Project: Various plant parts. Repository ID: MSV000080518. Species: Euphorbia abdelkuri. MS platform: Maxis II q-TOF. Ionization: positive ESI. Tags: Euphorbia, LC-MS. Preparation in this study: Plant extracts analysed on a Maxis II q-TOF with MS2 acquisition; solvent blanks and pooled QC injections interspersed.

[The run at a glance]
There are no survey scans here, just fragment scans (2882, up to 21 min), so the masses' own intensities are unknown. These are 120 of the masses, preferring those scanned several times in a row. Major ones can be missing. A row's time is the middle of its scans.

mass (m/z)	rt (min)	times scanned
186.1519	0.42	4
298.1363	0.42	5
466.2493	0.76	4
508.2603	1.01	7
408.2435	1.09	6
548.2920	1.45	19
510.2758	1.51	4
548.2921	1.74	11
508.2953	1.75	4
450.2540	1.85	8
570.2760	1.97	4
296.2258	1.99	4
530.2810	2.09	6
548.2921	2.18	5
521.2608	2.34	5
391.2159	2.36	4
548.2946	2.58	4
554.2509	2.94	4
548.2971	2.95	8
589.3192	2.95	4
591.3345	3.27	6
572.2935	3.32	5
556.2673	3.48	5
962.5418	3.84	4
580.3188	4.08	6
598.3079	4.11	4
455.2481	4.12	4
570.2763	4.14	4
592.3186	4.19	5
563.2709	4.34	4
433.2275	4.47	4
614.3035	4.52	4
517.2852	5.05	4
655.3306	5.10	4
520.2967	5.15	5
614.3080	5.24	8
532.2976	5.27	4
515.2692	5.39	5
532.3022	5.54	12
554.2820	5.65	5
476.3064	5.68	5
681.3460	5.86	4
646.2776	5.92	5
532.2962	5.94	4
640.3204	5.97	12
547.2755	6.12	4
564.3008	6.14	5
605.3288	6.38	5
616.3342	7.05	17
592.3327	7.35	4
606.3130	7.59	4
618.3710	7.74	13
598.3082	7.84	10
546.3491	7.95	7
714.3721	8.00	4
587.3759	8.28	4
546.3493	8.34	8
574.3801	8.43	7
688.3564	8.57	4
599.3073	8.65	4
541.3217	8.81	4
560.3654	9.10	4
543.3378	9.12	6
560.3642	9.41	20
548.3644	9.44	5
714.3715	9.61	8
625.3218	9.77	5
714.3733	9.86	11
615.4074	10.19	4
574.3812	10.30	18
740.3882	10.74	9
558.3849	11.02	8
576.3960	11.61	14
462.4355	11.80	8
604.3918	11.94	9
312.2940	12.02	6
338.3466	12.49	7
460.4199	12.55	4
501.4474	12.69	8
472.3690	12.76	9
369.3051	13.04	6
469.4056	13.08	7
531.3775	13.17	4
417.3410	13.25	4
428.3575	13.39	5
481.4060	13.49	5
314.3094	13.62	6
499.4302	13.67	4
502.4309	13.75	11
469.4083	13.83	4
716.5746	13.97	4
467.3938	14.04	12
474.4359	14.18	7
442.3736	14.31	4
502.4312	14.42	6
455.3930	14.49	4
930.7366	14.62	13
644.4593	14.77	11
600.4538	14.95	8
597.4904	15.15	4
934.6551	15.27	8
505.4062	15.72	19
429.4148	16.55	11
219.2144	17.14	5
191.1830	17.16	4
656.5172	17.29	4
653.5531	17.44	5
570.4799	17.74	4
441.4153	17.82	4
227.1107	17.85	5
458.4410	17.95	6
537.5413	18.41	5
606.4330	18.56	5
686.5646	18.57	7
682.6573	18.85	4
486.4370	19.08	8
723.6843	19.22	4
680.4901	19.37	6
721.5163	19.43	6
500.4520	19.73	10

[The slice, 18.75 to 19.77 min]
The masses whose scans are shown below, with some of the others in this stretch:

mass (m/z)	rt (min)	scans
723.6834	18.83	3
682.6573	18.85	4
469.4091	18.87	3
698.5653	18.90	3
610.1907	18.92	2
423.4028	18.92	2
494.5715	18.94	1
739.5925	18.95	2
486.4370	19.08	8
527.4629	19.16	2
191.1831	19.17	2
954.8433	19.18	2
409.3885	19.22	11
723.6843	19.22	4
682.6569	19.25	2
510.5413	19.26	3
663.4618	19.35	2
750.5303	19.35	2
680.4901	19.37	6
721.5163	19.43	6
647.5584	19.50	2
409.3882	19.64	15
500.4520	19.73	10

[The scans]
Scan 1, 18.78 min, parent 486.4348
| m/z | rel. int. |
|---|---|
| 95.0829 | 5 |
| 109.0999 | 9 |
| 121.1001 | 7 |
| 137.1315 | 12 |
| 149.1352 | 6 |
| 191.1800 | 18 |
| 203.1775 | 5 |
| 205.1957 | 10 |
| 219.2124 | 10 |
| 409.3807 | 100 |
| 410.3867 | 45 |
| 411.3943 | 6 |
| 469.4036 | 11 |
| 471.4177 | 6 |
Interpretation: Likely formula C32H52O2 ([M+NH4]+, ion C32H56NO2+). Confidence 0.93.
Assigned peaks: m/z 469.4036 C32H53O2+ | m/z 411.3943 C30H51+ | m/z 409.3807 C30H49+ | m/z 219.2124 C16H27+ | m/z 205.1957 C15H25+ | m/z 203.1775 C15H23+ | m/z 191.1800 C14H23+ | m/z 137.1315 C10H17+ | m/z 121.1001 C9H13+ | m/z 109.0999 C8H13+
Candidates for C32H52O2 [M+NH4]+, with the chance of each: lupeol acetate, C=C(C)C1CCC2(C)CCC3(C)C(CCC4C5(C)CCC(OC(C)=O)C(C)(C)C5CCC43C)C12, p=0.19 | taraxasterol acetate, C=C1CCC2(C)CCC3(C)C(CCC4C5(C)CCC(OC(C)=O)C(C)(C)C5CCC43C)C2C1C, p=0.12 | Germanicol acetate, CC(=O)OC1CCC2(C)C(CCC3(C)C2CCC2C4=CC(C)(C)CCC4(C)CCC23C)C1(C)C, p=0.09 | not listed, p=0.60

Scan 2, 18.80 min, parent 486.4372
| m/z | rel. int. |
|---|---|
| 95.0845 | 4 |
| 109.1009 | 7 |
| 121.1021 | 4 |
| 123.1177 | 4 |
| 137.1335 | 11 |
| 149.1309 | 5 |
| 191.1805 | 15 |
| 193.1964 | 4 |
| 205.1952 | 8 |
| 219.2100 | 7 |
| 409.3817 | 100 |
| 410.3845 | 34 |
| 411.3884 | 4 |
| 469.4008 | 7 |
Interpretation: Likely formula C32H52O2 ([M+NH4]+, ion C32H56NO2+). Confidence 0.94.
Assigned peaks: m/z 469.4008 C32H53O2+ | m/z 409.3817 C30H49+ | m/z 219.2100 C16H27+ | m/z 205.1952 C15H25+ | m/z 191.1805 C14H23+ | m/z 149.1309 C11H17+ | m/z 137.1335 C10H17+ | m/z 121.1021 C9H13+ | m/z 109.1009 C8H13+
Candidates for C32H52O2 [M+NH4]+, with the chance of each: lupeol acetate, C=C(C)C1CCC2(C)CCC3(C)C(CCC4C5(C)CCC(OC(C)=O)C(C)(C)C5CCC43C)C12, p=0.19 | taraxasterol acetate, C=C1CCC2(C)CCC3(C)C(CCC4C5(C)CCC(OC(C)=O)C(C)(C)C5CCC43C)C2C1C, p=0.12 | Germanicol acetate, CC(=O)OC1CCC2(C)C(CCC3(C)C2CCC2C4=CC(C)(C)CCC4(C)CCC23C)C1(C)C, p=0.09 | not listed, p=0.60

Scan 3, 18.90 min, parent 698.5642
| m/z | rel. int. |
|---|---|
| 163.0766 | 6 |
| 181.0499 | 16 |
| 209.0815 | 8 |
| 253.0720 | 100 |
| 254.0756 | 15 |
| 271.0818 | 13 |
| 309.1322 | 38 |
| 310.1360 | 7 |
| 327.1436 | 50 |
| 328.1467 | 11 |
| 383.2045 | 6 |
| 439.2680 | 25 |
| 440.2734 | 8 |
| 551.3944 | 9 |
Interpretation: Best ion formula, uncertain: C40H76NO8+. This scan alone may not settle the call. Confidence 0.70.
Assigned peaks: m/z 383.2045 C20H31O7+ | m/z 327.1436 C16H23O7+ | m/z 309.1322 C16H21O6+ | m/z 271.0818 C12H15O7+ | m/z 253.0720 C12H13O6+ | m/z 209.0815 C11H13O4+ | m/z 181.0499 C9H9O4+ | m/z 163.0766 C10H11O2+

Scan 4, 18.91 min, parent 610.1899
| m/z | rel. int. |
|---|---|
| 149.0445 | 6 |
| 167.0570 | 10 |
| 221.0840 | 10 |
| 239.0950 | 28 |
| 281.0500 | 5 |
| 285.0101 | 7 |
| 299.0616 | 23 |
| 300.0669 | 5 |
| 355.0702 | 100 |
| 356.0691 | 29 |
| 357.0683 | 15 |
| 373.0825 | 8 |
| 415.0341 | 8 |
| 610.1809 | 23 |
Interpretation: Likely siloxane background ion. Confidence 0.95.

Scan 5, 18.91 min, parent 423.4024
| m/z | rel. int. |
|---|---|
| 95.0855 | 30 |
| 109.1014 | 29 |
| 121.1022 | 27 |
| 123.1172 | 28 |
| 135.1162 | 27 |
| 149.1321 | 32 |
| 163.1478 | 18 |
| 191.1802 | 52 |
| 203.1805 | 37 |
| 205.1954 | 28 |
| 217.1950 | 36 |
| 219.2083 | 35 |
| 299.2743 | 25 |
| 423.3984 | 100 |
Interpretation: Best ion formula, uncertain: C31H51+. This scan alone may not settle the call. Confidence 0.77.
Assigned peaks: m/z 423.3984 C31H51+ precursor | m/z 299.2743 C22H35+ | m/z 219.2083 C16H27+ | m/z 217.1950 C16H25+ | m/z 205.1954 C15H25+ | m/z 203.1805 C15H23+ | m/z 191.1802 C14H23+ | m/z 163.1478 C12H19+ | m/z 149.1321 C11H17+ | m/z 135.1162 C10H15+ | m/z 123.1172 C9H15+ | m/z 121.1022 C9H13+ | m/z 109.1014 C8H13+ | m/z 95.0855 C7H11+

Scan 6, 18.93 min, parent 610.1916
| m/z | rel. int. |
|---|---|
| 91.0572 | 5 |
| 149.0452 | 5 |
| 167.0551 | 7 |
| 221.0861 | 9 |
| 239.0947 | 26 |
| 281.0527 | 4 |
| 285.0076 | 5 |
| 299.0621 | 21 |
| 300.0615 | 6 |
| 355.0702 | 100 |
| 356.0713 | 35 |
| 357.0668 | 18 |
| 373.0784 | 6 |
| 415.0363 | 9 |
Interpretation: Likely siloxane background ion. Confidence 0.95.

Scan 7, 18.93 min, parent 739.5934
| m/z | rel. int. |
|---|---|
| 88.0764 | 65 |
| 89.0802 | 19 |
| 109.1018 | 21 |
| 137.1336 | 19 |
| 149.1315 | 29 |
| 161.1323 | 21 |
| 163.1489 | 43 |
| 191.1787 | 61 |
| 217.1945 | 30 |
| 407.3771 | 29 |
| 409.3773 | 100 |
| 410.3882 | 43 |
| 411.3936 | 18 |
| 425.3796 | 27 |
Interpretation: Small ions: 163.1489 C12H19+, 137.1336 C10H17+, 109.1018 C8H13+, 88.0764 C4H10NO+.

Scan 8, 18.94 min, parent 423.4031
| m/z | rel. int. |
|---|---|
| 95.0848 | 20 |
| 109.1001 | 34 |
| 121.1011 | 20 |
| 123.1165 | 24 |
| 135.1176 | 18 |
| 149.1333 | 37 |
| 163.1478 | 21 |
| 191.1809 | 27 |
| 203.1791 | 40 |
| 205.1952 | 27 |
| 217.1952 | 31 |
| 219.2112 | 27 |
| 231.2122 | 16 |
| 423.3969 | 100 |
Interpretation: Best ion formula, uncertain: C31H51+. This scan alone may not settle the call. Confidence 0.76.
Assigned peaks: m/z 423.3969 C31H51+ precursor | m/z 231.2122 C17H27+ | m/z 219.2112 C16H27+ | m/z 217.1952 C16H25+ | m/z 205.1952 C15H25+ | m/z 203.1791 C15H23+ | m/z 191.1809 C14H23+ | m/z 163.1478 C12H19+ | m/z 149.1333 C11H17+ | m/z 135.1176 C10H15+ | m/z 123.1165 C9H15+ | m/z 121.1011 C9H13+ | m/z 109.1001 C8H13+ | m/z 95.0848 C7H11+

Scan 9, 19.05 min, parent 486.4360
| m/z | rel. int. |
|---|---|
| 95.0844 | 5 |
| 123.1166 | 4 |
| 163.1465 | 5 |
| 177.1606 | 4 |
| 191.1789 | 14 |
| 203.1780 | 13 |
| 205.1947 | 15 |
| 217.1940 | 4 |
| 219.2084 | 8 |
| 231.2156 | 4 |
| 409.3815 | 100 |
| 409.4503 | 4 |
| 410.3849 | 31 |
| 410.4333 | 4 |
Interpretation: Likely formula C32H52O2 ([M+NH4]+, ion C32H56NO2+). Confidence 0.92.
Assigned peaks: m/z 409.3815 C30H49+ | m/z 219.2084 C16H27+ | m/z 217.1940 C16H25+ | m/z 205.1947 C15H25+ | m/z 203.1780 C15H23+ | m/z 191.1789 C14H23+ | m/z 163.1465 C12H19+ | m/z 123.1166 C9H15+ | m/z 95.0844 C7H11+
Candidates for C32H52O2 [M+NH4]+, with the chance of each: lupeol acetate, C=C(C)C1CCC2(C)CCC3(C)C(CCC4C5(C)CCC(OC(C)=O)C(C)(C)C5CCC43C)C12, p=0.19 | taraxasterol acetate, C=C1CCC2(C)CCC3(C)C(CCC4C5(C)CCC(OC(C)=O)C(C)(C)C5CCC43C)C2C1C, p=0.12 | Germanicol acetate, CC(=O)OC1CCC2(C)C(CCC3(C)C2CCC2C4=CC(C)(C)CCC4(C)CCC23C)C1(C)C, p=0.09 | not listed, p=0.60

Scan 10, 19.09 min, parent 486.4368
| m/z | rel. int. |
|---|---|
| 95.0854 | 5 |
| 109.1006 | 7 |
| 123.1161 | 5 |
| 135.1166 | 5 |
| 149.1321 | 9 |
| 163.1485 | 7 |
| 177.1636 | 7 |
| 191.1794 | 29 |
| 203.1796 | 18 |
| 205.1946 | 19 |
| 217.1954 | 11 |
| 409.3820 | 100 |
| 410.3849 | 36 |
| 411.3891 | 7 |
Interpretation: Likely formula C32H52O2 ([M+NH4]+, ion C32H56NO2+). Confidence 0.92. Class: Prenol lipids.
Assigned peaks: m/z 409.3820 C30H49+ | m/z 217.1954 C16H25+ | m/z 205.1946 C15H25+ | m/z 203.1796 C15H23+ | m/z 191.1794 C14H23+ | m/z 177.1636 C13H21+ | m/z 163.1485 C12H19+ | m/z 149.1321 C11H17+ | m/z 135.1166 C10H15+ | m/z 123.1161 C9H15+ | m/z 109.1006 C8H13+ | m/z 95.0854 C7H11+
Candidates for C32H52O2 [M+NH4]+, with the chance of each: lupeol acetate, C=C(C)C1CCC2(C)CCC3(C)C(CCC4C5(C)CCC(OC(C)=O)C(C)(C)C5CCC43C)C12, p=0.19 | taraxasterol acetate, C=C1CCC2(C)CCC3(C)C(CCC4C5(C)CCC(OC(C)=O)C(C)(C)C5CCC43C)C2C1C, p=0.12 | Germanicol acetate, CC(=O)OC1CCC2(C)C(CCC3(C)C2CCC2C4=CC(C)(C)CCC4(C)CCC23C)C1(C)C, p=0.09 | not listed, p=0.60

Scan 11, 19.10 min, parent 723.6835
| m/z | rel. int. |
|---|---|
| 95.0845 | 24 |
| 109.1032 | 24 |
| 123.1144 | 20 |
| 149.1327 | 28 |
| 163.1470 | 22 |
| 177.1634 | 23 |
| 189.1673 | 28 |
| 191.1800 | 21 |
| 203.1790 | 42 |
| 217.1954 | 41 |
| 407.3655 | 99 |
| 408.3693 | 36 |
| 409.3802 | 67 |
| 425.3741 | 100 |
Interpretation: Small ions: 149.1327 C11H17+.

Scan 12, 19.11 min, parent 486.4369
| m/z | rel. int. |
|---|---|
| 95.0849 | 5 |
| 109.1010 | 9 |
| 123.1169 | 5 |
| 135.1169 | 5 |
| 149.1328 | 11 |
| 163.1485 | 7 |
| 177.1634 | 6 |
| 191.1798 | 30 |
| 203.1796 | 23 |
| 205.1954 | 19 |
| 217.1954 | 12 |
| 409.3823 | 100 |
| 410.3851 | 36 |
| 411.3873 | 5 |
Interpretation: Likely formula C32H52O2 ([M+NH4]+, ion C32H56NO2+). Confidence 0.92.
Assigned peaks: m/z 409.3823 C30H49+ | m/z 217.1954 C16H25+ | m/z 205.1954 C15H25+ | m/z 203.1796 C15H23+ | m/z 191.1798 C14H23+ | m/z 177.1634 C13H21+ | m/z 163.1485 C12H19+ | m/z 149.1328 C11H17+ | m/z 135.1169 C10H15+ | m/z 123.1169 C9H15+ | m/z 109.1010 C8H13+ | m/z 95.0849 C7H11+
Candidates for C32H52O2 [M+NH4]+, with the chance of each: lupeol acetate, C=C(C)C1CCC2(C)CCC3(C)C(CCC4C5(C)CCC(OC(C)=O)C(C)(C)C5CCC43C)C12, p=0.19 | taraxasterol acetate, C=C1CCC2(C)CCC3(C)C(CCC4C5(C)CCC(OC(C)=O)C(C)(C)C5CCC43C)C2C1C, p=0.12 | Germanicol acetate, CC(=O)OC1CCC2(C)C(CCC3(C)C2CCC2C4=CC(C)(C)CCC4(C)CCC23C)C1(C)C, p=0.09 | not listed, p=0.60

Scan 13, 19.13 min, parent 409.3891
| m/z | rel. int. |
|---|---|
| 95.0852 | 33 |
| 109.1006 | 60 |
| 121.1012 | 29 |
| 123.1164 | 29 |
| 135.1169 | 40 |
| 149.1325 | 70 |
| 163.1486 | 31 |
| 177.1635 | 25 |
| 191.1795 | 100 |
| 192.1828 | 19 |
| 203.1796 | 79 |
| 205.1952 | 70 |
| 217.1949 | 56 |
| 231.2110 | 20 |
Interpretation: Possibly a dimer of the ion at 205.1952. Small ions: 163.1486 C12H19+.

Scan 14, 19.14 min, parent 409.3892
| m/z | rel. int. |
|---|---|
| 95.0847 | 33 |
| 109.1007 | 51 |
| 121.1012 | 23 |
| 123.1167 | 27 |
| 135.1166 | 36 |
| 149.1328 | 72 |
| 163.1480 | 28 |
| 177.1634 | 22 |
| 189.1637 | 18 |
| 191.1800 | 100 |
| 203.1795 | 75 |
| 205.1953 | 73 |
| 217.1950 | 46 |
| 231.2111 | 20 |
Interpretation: Possibly a dimer of the ion at 205.1953. Small ions: 149.1328 C11H17+.

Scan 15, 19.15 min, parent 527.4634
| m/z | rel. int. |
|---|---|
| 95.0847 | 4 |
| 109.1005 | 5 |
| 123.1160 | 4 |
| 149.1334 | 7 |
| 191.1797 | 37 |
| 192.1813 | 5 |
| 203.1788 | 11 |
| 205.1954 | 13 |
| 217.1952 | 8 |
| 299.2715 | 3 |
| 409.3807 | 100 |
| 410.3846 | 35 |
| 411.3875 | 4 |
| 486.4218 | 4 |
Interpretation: Best ion formula, uncertain: C34H59N2O2+. This ion alone may not settle the call. Confidence 0.53.
Assigned peaks: m/z 217.1952 C16H25+ | m/z 205.1954 C15H25+ | m/z 203.1788 C15H23+ | m/z 191.1797 C14H23+ | m/z 149.1334 C11H17+ | m/z 123.1160 C9H15+ | m/z 109.1005 C8H13+ | m/z 95.0847 C7H11+

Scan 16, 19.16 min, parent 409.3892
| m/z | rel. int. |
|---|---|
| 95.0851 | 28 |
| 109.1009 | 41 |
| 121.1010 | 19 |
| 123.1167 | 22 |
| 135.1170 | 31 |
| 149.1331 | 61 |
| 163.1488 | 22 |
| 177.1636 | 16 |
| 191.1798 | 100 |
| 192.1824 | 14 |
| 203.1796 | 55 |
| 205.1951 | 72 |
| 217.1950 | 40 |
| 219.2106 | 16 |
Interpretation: Small ions: 163.1488 C12H19+, 149.1331 C11H17+.

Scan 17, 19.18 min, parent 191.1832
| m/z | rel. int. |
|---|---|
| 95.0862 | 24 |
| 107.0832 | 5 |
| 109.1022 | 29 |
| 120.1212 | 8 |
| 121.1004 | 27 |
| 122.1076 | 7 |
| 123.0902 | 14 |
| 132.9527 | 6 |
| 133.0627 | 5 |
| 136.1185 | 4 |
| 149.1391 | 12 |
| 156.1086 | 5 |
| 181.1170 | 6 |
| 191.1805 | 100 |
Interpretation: No annotation.

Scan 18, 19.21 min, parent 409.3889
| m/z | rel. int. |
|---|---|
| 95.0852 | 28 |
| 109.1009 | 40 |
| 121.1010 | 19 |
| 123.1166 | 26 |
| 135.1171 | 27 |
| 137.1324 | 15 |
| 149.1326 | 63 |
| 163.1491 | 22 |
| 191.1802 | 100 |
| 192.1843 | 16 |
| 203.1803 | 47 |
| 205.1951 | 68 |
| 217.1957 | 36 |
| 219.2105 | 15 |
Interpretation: Small ions: 163.1491 C12H19+, 135.1171 C10H15+.

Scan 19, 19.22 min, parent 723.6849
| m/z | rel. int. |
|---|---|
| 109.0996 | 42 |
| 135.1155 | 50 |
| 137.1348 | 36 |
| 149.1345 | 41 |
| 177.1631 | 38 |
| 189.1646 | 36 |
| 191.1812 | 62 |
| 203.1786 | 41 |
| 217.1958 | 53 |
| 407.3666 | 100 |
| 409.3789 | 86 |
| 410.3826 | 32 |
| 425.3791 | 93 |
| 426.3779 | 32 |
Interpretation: Not annotated.

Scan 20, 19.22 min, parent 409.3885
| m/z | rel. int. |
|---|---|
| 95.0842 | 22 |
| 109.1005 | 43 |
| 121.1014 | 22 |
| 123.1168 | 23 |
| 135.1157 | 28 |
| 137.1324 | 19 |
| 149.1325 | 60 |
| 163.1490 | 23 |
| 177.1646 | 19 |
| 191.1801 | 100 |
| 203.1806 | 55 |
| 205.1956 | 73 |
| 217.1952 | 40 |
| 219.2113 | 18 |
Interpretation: Possibly a dimer of the ion at 205.1956. Small ions: 163.1490 C12H19+, 121.1014 C9H13+.

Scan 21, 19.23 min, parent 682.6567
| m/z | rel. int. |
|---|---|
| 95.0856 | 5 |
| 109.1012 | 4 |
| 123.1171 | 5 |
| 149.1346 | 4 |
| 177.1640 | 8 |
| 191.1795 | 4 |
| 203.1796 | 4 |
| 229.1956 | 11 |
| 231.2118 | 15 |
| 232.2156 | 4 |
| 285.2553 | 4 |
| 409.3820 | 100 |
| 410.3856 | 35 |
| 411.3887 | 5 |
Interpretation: Likely formula C46H80O2 ([M+NH4]+, ion C46H84NO2+). Confidence 0.93.
Assigned peaks: m/z 409.3820 C30H49+ | m/z 231.2118 C17H27+ | m/z 229.1956 C17H25+ | m/z 191.1795 C14H23+ | m/z 177.1640 C13H21+ | m/z 123.1171 C9H15+ | m/z 109.1012 C8H13+ | m/z 95.0856 C7H11+

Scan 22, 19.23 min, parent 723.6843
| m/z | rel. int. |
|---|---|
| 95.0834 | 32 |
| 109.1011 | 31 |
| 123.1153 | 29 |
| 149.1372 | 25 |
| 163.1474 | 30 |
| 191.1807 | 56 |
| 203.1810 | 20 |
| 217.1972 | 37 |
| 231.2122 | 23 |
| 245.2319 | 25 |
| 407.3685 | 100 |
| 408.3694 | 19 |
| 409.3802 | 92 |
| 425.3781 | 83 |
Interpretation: No annotation.

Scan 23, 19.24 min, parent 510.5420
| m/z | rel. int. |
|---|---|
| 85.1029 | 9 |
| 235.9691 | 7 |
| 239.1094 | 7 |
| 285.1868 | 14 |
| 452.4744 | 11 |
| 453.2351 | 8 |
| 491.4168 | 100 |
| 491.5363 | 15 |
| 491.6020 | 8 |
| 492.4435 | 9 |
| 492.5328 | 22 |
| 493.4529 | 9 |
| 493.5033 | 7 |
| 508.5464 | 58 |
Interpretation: Neutral losses: H2O to 492.5328. Small ions: 85.1029 C6H13+.

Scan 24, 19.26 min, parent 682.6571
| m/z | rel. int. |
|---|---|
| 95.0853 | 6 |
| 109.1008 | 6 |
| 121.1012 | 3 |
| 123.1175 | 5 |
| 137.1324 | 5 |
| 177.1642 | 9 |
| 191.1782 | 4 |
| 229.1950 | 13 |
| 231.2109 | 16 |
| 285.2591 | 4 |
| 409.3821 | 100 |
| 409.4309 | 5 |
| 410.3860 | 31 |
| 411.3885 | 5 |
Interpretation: Likely formula C46H80O2 ([M+NH4]+, ion C46H84NO2+). Confidence 0.92.
Assigned peaks: m/z 409.3821 C30H49+ | m/z 231.2109 C17H27+ | m/z 229.1950 C17H25+ | m/z 177.1642 C13H21+ | m/z 137.1324 C10H17+ | m/z 123.1175 C9H15+ | m/z 109.1008 C8H13+ | m/z 95.0853 C7H11+

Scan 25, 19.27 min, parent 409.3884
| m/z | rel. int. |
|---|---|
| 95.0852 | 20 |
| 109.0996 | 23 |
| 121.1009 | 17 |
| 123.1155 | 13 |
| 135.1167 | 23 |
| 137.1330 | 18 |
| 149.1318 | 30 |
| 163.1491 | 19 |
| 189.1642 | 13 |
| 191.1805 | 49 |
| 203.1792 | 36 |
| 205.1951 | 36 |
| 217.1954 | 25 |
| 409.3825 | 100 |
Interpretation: Possibly a dimer of the ion at 205.1951. Small ions: 163.1491 C12H19+, 137.1330 C10H17+.

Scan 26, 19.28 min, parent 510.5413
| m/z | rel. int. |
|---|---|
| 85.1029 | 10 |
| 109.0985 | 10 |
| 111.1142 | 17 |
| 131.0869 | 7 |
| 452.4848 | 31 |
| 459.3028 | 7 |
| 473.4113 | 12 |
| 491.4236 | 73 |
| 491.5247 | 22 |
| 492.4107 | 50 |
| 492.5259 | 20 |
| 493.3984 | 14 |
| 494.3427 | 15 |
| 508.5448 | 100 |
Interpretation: Neutral losses: H2O to 492.5259. Small ions: 85.1029 C6H13+.

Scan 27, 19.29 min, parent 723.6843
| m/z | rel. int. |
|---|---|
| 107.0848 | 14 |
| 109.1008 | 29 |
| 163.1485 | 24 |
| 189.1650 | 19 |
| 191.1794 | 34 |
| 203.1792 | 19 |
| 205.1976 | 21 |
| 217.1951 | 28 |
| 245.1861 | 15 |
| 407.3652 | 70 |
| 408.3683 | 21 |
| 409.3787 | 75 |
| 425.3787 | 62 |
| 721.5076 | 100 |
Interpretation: Best ion formula, uncertain: C48H87N2O2+. This ion alone may not settle the call. Confidence 0.56.
Assigned peaks: m/z 425.3787 C30H49O+ | m/z 217.1951 C16H25+ | m/z 203.1792 C15H23+ | m/z 191.1794 C14H23+ | m/z 189.1650 C14H21+ | m/z 163.1485 C12H19+ | m/z 109.1008 C8H13+ | m/z 107.0848 C8H11+

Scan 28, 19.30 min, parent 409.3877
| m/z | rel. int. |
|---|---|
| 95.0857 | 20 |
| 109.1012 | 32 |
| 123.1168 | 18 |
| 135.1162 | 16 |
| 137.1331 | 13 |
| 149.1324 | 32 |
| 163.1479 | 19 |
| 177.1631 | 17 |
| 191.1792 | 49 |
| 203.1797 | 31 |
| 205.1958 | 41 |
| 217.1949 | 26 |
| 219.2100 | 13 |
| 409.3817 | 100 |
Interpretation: Best ion formula, uncertain: C30H49+. This scan alone may not settle the call. Confidence 0.88.
Assigned peaks: m/z 409.3817 C30H49+ precursor | m/z 219.2100 C16H27+ | m/z 217.1949 C16H25+ | m/z 205.1958 C15H25+ | m/z 203.1797 C15H23+ | m/z 191.1792 C14H23+ | m/z 177.1631 C13H21+ | m/z 163.1479 C12H19+ | m/z 149.1324 C11H17+ | m/z 137.1331 C10H17+ | m/z 135.1162 C10H15+ | m/z 123.1168 C9H15+ | m/z 109.1012 C8H13+ | m/z 95.0857 C7H11+

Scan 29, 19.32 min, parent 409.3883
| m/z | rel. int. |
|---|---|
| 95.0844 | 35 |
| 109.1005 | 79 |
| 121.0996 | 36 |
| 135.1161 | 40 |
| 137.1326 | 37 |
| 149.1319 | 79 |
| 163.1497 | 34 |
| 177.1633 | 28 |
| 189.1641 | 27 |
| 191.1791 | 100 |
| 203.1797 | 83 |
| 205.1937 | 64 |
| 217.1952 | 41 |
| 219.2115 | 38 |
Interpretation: Small ions: 163.1497 C12H19+.

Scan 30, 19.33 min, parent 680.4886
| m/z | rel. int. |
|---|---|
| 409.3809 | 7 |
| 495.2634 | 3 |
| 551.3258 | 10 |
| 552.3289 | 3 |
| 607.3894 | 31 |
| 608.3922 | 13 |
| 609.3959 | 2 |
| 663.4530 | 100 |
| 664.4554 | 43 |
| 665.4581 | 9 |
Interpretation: Best ion formula, uncertain: C42H67NO4P+. Confidence 0.67.
Assigned peaks: m/z 663.4530 C42H64O4P+ | m/z 607.3894 C38H56O4P+ | m/z 551.3258 C34H48O4P+ | m/z 409.3809 C30H49+

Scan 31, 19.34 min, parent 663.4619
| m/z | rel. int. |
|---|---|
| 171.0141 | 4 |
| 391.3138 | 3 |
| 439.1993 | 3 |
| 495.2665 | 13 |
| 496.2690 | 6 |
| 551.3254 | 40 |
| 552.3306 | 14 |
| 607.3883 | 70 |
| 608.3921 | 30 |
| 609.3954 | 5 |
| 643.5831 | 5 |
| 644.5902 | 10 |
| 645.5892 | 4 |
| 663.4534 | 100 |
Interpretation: Likely Tris(2,4-di-tert-butylphenyl)phosphate, CC(C)(C)c1ccc(OP(=O)(Oc2ccc(C(C)(C)C)cc2C(C)(C)C)Oc2ccc(C(C)(C)C)cc2C(C)(C)C)c(C(C)(C)C)c1 (C42H63O4P, [M+H]+). Confidence 0.82. Class: Organic phosphoric acids and derivatives. This scan alone may not settle the call.
Assigned peaks: m/z 663.4534 C42H64O4P+ precursor | m/z 607.3883 C38H56O4P+ | m/z 551.3254 C34H48O4P+ | m/z 495.2665 C30H40O4P+ | m/z 439.1993 C26H32O4P+
Candidates for C42H63O4P [M+H]+, with the chance of each: Tris(2,4-di-tert-butylphenyl)phosphate, CC(C)(C)c1ccc(OP(=O)(Oc2ccc(C(C)(C)C)cc2C(C)(C)C)Oc2ccc(C(C)(C)C)cc2C(C)(C)C)c(C(C)(C)C)c1, p=0.82 | not listed, p=0.18

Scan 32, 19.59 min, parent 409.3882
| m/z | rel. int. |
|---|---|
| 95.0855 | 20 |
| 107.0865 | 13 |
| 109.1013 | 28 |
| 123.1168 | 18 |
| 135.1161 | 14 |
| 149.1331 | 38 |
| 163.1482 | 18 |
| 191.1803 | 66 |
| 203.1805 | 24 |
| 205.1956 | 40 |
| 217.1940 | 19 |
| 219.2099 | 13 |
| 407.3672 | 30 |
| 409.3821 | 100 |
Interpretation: The ion is C30H49+. Confidence 1.00.
Assigned peaks: m/z 409.3821 C30H49+ precursor | m/z 219.2099 C16H27+ | m/z 217.1940 C16H25+ | m/z 205.1956 C15H25+ | m/z 203.1805 C15H23+ | m/z 191.1803 C14H23+ | m/z 163.1482 C12H19+ | m/z 149.1331 C11H17+ | m/z 135.1161 C10H15+ | m/z 123.1168 C9H15+ | m/z 109.1013 C8H13+ | m/z 107.0865 C8H11+ | m/z 95.0855 C7H11+

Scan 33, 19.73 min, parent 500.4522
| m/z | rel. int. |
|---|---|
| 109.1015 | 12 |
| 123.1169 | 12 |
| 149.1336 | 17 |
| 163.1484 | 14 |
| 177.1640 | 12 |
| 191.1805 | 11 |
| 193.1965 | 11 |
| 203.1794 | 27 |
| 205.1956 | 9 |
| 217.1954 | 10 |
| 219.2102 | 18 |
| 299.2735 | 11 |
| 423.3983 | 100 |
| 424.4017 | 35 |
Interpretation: Likely formula C33H54O2 ([M+NH4]+, ion C33H58NO2+). Confidence 0.96.
Assigned peaks: m/z 423.3983 C31H51+ | m/z 299.2735 C22H35+ | m/z 219.2102 C16H27+ | m/z 217.1954 C16H25+ | m/z 205.1956 C15H25+ | m/z 203.1794 C15H23+ | m/z 193.1965 C14H25+ | m/z 191.1805 C14H23+ | m/z 177.1640 C13H21+ | m/z 163.1484 C12H19+ | m/z 149.1336 C11H17+ | m/z 123.1169 C9H15+ | m/z 109.1015 C8H13+

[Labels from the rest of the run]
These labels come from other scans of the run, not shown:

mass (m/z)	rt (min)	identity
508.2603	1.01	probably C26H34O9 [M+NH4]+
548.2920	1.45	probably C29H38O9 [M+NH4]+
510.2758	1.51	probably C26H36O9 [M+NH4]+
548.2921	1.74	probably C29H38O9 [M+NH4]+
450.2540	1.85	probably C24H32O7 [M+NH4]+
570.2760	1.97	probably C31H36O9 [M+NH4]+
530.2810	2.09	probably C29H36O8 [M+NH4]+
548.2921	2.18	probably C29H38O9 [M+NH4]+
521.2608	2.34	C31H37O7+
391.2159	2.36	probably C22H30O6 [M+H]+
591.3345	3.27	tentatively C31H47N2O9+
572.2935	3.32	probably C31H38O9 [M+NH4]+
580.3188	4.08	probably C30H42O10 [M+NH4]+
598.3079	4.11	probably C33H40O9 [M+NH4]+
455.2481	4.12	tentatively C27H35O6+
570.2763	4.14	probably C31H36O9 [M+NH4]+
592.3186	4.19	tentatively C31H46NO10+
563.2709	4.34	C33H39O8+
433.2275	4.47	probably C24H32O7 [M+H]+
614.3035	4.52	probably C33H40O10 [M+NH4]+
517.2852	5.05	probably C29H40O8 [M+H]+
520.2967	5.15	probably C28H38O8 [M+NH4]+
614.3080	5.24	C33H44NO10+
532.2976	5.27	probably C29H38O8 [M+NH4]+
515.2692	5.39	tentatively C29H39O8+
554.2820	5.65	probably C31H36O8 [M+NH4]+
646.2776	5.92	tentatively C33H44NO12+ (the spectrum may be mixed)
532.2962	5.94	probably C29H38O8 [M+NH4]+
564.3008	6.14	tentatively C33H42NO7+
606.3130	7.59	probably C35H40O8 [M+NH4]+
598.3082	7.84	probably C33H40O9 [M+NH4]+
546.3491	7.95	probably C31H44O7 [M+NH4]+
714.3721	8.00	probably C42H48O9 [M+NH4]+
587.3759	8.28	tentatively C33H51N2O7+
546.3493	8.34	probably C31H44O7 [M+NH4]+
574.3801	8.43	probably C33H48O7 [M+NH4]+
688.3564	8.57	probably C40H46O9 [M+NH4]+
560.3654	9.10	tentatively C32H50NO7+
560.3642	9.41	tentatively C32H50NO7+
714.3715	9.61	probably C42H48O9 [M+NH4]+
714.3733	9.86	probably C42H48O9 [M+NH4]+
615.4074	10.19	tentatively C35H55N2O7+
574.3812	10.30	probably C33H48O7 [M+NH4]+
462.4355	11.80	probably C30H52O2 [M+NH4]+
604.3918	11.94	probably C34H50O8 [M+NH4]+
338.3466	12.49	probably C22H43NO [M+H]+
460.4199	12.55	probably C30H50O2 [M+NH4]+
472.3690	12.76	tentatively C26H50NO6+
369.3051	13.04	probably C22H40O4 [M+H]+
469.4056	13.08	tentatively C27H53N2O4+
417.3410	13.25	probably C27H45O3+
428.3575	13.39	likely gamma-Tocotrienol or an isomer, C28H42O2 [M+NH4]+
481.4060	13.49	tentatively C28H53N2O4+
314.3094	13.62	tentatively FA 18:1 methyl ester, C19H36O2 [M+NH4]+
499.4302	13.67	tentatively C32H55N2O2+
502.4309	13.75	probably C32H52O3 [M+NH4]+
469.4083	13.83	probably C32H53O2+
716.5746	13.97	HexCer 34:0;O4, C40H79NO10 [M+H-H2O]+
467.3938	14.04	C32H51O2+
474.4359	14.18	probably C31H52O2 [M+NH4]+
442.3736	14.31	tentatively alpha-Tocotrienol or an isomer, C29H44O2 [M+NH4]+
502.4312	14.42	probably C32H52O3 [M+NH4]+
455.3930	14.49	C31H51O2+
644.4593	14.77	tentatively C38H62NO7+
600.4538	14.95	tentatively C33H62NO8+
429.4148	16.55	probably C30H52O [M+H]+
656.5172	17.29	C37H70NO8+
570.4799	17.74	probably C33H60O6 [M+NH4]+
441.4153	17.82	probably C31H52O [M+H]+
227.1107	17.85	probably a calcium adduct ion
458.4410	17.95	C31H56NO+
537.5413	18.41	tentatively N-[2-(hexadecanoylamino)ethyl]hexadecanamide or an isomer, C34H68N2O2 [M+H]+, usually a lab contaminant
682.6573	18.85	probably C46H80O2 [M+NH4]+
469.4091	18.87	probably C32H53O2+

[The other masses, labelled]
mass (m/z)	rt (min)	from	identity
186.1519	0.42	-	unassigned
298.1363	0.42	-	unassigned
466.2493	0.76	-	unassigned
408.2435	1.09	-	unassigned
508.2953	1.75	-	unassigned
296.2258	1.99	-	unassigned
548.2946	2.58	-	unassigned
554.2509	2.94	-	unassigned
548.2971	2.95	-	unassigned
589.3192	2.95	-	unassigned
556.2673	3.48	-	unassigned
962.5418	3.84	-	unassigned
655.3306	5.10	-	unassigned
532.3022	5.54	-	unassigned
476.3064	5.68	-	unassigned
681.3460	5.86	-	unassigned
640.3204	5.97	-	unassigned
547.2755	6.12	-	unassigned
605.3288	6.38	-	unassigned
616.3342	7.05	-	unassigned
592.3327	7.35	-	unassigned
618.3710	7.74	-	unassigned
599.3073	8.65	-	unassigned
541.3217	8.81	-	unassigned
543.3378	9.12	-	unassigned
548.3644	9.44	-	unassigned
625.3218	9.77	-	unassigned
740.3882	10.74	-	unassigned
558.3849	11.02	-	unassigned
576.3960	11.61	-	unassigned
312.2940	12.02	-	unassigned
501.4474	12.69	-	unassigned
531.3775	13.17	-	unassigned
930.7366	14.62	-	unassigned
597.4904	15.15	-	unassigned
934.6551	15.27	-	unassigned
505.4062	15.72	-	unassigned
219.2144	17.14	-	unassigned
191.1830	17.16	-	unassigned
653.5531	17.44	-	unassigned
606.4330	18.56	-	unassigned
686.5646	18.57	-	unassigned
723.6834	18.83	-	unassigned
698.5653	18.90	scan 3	tentatively C40H76NO8+
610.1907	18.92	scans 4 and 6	probably a siloxane background ion
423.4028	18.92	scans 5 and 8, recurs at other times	tentatively C31H51+ (perhaps background, or a peak's tail)
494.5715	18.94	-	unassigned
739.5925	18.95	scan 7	unassigned
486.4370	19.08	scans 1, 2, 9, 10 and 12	probably C32H52O2 [M+NH4]+
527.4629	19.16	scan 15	tentatively C34H59N2O2+
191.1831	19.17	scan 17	unassigned
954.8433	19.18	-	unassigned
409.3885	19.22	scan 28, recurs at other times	tentatively C30H49+ (perhaps background, or a peak's tail)
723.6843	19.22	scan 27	tentatively C48H87N2O2+
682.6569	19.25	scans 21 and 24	probably C46H80O2 [M+NH4]+
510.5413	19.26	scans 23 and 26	unassigned
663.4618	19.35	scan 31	likely Tris(2,4-di-tert-butylphenyl)phosphate, C42H63O4P [M+H]+, usually a lab contaminant
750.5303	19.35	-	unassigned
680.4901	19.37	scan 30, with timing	probably [M+NH4]+ of the molecule that gives 663.4618 (likely Tris(2,4-di-tert-butylphenyl)phosphate), usually a lab contaminant
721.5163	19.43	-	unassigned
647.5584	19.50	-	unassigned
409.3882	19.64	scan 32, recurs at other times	C30H49+ (perhaps background, or a peak's tail)
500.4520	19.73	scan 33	probably C33H54O2 [M+NH4]+

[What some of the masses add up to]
- At 19.35 min, 2 masses probably come from one molecule, likely Tris(2,4-di-tert-butylphenyl)phosphate (C42H63O4P), usually a lab contaminant: 663.4618 [M+H]+ and 680.4901 [M+NH4]+.